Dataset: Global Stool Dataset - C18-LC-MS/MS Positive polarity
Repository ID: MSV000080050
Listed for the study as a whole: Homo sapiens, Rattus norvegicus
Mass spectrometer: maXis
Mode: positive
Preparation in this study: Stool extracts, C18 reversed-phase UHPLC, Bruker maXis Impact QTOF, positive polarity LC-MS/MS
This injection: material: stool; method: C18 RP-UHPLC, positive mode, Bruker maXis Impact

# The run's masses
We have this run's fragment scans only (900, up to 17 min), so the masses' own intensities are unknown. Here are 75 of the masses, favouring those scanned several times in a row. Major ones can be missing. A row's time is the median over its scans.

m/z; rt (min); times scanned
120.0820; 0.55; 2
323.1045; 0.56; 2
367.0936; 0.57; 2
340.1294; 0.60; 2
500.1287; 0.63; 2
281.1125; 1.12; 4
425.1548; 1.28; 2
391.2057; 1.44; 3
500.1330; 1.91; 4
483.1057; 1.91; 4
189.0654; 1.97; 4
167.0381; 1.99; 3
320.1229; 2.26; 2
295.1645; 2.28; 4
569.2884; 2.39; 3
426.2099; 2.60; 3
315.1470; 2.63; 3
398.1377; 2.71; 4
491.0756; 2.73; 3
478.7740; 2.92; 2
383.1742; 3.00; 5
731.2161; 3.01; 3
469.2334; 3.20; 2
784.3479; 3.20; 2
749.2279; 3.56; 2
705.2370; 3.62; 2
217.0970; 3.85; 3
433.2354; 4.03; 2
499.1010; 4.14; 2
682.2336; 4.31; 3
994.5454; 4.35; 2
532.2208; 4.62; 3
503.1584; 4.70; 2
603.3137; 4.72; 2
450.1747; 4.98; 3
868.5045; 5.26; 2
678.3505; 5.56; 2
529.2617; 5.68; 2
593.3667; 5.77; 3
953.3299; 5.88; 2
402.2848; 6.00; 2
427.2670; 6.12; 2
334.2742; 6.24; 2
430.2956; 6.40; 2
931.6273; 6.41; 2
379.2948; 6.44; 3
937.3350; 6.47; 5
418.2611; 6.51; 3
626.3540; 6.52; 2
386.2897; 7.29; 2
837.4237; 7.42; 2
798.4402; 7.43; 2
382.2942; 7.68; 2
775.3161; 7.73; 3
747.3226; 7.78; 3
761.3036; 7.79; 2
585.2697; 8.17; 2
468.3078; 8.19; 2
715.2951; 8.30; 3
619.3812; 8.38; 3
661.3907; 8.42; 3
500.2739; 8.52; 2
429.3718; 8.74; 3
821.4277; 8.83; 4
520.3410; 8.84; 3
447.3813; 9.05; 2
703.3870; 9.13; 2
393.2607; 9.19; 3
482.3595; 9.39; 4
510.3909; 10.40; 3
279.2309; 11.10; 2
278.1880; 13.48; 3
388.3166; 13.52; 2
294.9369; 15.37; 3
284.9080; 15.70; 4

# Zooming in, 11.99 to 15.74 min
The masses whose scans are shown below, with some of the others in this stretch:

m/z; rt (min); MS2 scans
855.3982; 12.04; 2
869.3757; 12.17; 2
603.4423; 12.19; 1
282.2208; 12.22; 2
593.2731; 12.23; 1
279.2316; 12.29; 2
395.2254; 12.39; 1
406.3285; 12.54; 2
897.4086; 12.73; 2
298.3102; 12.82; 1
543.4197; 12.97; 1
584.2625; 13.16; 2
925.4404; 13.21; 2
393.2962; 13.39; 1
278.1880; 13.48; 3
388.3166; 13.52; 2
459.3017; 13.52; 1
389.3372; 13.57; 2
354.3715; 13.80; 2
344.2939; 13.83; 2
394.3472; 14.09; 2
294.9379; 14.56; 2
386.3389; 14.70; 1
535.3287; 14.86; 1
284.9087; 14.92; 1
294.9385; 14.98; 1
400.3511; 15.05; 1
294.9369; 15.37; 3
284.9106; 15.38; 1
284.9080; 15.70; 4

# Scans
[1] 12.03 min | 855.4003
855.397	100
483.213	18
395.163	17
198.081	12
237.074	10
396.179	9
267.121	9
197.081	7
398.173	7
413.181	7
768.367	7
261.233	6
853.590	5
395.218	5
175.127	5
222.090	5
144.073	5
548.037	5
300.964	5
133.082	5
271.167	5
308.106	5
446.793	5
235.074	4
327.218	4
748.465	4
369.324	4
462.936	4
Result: Tentative composition C40H64NaO18+. This scan alone may not settle the call.

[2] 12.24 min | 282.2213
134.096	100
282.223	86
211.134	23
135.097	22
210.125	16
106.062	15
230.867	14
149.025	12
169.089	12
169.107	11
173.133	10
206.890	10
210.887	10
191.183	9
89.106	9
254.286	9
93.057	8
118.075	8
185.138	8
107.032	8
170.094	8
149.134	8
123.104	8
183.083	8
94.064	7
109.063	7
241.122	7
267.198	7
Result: Small ions: 134.096 C9H12N+, 94.064 C6H8N+. Ranked ion formulas (unconfirmed): C20H28N+, score 0.46.

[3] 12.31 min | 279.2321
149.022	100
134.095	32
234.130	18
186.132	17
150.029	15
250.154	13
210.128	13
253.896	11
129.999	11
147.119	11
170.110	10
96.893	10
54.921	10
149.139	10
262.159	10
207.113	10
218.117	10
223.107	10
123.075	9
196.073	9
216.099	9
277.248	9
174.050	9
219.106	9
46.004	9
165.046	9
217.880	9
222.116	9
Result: Unassigned.

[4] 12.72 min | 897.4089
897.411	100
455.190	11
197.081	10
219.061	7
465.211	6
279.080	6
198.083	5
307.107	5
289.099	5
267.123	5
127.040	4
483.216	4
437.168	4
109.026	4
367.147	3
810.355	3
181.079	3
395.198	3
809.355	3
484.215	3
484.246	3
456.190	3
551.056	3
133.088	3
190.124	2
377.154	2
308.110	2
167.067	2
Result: Ion C42H66NaO19+, likely [M+Na]+ of C42H66O19; structure open. Class: Organooxygen compounds. This scan alone may not settle the call.
Possible structures for C42H66O19 [M+Na]+ (probability):
0.08 CC(=O)OC1C(OC(=O)C(C)C)C(COC(=O)C(C)C)OC1(COC(=O)C(C)C)OC1OC(COC(=O)C(C)C)C(OC(=O)C(C)C)C(OC(=O)C(C)C)C1OC(=O)C(C)C
0.07 CC(=O)OCC1OC(OC2OC(COC(=O)C(C)C)C(OC(=O)C(C)C)C(OC(=O)C(C)C)C2OC(=O)C(C)C)C(OC(=O)C(C)C)C(OC(=O)C(C)C)C1OC(=O)C(C)C
0.06 CC(=O)OC1C(COC(=O)C(C)C)OC(OC2OC(COC(=O)C(C)C)C(OC(=O)C(C)C)C(OC(=O)C(C)C)C2OC(=O)C(C)C)C(OC(=O)C(C)C)C1OC(=O)C(C)C
0.79 something else
Annotated peaks:
109.026 = C4H6NaO2+
167.067 = C7H12NaO3+
197.081 = C10H13O4+
219.061 = C10H12NaO4+
267.123 = C14H19O5+
279.080 = C21H11O+
367.147 = C29H19+
455.190 = C22H31O10+
465.211 = C24H33O9+
484.246 = C28H36O7+•
897.411 = C42H66NaO19+ precursor

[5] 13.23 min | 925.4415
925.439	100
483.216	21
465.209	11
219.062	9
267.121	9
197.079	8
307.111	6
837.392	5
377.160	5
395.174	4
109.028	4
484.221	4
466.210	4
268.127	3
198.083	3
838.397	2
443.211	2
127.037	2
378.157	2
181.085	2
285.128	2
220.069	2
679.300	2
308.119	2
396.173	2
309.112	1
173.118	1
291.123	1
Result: Ion C44H70NaO19+, likely [M+Na]+ of C44H70O19; structure open.
Possible structures for C44H70O19 [M+Na]+ (probability):
0.24 CC(C)C(=O)OCC1OC(OC2(COC(=O)C(C)C)OC(COC(=O)C(C)C)C(OC(=O)C(C)C)C2OC(=O)C(C)C)C(OC(=O)C(C)C)C(OC(=O)C(C)C)C1OC(=O)C(C)C
0.11 CCCC(=O)OCC1OC(OC2C(COC(=O)CCC)OC(COC(=O)CCC)(OC(=O)CCC)C2OC(=O)CCC)C(OC(=O)CCC)C(OC(=O)CCC)C1OC(=O)CCC
0.08 CC(C)C(=O)OCC1OC(OC2C(COC(=O)C(C)C)OC(OC(=O)C(C)C)C(OC(=O)C(C)C)C2OC(=O)C(C)C)C(OC(=O)C(C)C)C(OC(=O)C(C)C)C1OC(=O)C(C)C
0.07 CC(C)C(=O)OCC1OC(OC2OC(COC(=O)C(C)C)C(OC(=O)C(C)C)C(OC(=O)C(C)C)C2OC(=O)C(C)C)C(OC(=O)C(C)C)C(OC(=O)C(C)C)C1OC(=O)C(C)C
0.07 CCCC(=O)OCC1OC(OC2(COC(=O)CCC)OC(COC(=O)CCC)C(OC(=O)CCC)C2OC(=O)CCC)C(OC(=O)CCC)C(OC(=O)CCC)C1OC(=O)CCC
0.43 something else
Annotated peaks:
109.028 = C6H5O2+
127.037 = C4H8NaO3+
173.118 = C9H17O3+
181.085 = C10H13O3+
197.079 = C10H13O4+
219.062 = C10H12NaO4+
291.123 = C16H19O5+
307.111 = C23H15O+
309.112 = C19H17O4+
377.160 = C20H25O7+
443.211 = C18H35O12+
837.392 = C42H61O17+
925.439 = C44H70NaO19+ precursor

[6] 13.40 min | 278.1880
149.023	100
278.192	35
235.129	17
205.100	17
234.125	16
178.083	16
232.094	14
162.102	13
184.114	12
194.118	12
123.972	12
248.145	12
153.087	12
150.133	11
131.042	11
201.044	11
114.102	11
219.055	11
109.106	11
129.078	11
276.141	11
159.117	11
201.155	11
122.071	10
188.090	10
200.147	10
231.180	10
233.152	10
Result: Small ions: 159.117 C12H15+, 114.102 C5H12N3+.

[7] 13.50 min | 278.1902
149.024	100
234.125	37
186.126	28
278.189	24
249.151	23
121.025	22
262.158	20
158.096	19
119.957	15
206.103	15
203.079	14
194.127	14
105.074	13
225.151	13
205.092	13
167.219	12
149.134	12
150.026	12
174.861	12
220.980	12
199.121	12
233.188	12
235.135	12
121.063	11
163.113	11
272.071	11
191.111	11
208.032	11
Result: Tentative composition C20H24N+. This scan alone may not settle the call. Some main peaks are unassigned, so the spectrum may be mixed.

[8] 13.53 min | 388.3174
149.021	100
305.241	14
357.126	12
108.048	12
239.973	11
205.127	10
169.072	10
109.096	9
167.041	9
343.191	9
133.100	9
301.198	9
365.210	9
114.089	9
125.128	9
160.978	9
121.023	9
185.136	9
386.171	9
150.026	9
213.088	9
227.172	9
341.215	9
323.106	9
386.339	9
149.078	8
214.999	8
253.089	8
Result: Small ions: 133.100 C10H13+.

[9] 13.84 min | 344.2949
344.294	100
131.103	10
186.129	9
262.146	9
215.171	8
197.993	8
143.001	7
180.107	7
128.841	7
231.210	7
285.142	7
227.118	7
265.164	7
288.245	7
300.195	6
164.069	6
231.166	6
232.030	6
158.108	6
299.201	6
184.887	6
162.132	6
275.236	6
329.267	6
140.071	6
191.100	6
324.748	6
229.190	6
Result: Tentative composition C23H38NO+. This scan alone may not settle the call.

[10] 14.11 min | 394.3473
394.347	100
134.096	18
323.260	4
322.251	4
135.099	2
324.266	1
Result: Likely DODPA, CC(C)(C)CC(C)(C)c1ccc(Nc2ccc(C(C)(C)CC(C)(C)C)cc2)cc1 (C28H43N, [M+H]+). Class: Benzene and substituted derivatives.
Possible structures for C28H43N [M+H]+ (probability):
0.71 DODPA, CC(C)(C)CC(C)(C)c1ccc(Nc2ccc(C(C)(C)CC(C)(C)C)cc2)cc1
0.12 CCCCCC(C)(C)c1ccc(Nc2ccc(C(C)(C)CCCCC)cc2)cc1
0.04 CCC(C)(C)C(C)(C)c1ccc(Nc2ccc(C(C)(C)C(C)(C)CC)cc2)cc1
0.13 something else
Annotated peaks:
134.096 = C9H12N+
322.251 = C23H32N+ from *C(C)(C)c1ccc(Nc2ccc(C(C)(C)CC(C)(C)C)cc2)cc1
323.260 = C23H33N+•
324.266 = C23H34N+ from *C(C)(C)c1ccc(Nc2ccc(C(C)(C)CC(C)(C)C)cc2)cc1
394.347 = C28H44N+ precursor

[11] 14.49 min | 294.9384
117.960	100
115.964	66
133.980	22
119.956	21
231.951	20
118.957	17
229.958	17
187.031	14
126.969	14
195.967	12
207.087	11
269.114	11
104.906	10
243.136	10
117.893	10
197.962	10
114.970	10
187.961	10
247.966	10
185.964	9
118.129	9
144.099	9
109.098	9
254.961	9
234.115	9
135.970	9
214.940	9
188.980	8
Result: Likely salt cluster ion.

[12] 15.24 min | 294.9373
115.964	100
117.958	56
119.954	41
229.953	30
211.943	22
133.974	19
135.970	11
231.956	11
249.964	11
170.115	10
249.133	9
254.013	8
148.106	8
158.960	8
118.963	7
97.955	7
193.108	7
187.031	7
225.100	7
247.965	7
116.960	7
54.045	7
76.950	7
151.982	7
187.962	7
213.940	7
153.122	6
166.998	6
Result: Likely salt cluster ion.

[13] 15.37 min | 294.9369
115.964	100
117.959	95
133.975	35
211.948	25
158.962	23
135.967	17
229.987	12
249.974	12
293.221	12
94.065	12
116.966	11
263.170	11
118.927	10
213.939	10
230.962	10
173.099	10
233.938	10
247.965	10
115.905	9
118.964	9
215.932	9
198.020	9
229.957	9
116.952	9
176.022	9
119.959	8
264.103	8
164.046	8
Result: Likely salt cluster ion.

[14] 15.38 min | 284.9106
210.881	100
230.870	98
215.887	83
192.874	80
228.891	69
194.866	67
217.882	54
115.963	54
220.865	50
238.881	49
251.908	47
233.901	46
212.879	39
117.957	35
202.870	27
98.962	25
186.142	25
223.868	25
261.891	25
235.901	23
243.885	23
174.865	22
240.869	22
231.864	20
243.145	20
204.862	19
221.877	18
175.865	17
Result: Likely inorganic or metal-containing ion.

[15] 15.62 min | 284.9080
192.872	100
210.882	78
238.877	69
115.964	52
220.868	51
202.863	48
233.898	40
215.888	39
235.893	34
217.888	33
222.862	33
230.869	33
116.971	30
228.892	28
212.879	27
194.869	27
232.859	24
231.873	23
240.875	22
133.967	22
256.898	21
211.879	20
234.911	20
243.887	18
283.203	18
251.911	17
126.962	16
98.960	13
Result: Likely inorganic or metal-containing ion.

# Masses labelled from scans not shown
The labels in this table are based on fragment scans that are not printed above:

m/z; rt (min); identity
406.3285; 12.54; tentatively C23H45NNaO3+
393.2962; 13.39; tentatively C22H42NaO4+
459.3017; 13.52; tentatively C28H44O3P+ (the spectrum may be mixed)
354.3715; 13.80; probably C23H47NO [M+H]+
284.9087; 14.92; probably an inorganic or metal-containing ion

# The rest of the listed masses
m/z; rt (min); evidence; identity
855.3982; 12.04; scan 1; tentatively C40H64NaO18+
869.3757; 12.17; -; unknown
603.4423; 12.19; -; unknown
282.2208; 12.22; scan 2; unknown
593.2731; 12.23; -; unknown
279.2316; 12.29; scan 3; unknown
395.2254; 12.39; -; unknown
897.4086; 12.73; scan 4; probably C42H66O19 [M+Na]+
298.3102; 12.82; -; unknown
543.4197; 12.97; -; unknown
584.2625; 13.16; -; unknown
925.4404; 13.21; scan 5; probably C44H70O19 [M+Na]+
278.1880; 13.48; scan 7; tentatively C20H24N+ (the spectrum may be mixed)
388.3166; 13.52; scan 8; unknown
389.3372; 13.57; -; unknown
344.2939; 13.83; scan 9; tentatively C23H38NO+
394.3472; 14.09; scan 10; likely DODPA, C28H43N [M+H]+, usually a lab contaminant
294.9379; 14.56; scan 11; probably a salt cluster ion
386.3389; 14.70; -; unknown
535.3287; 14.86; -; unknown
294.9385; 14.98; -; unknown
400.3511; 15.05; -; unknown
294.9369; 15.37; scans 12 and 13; probably a salt cluster ion
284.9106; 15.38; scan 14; probably an inorganic or metal-containing ion
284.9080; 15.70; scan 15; probably an inorganic or metal-containing ion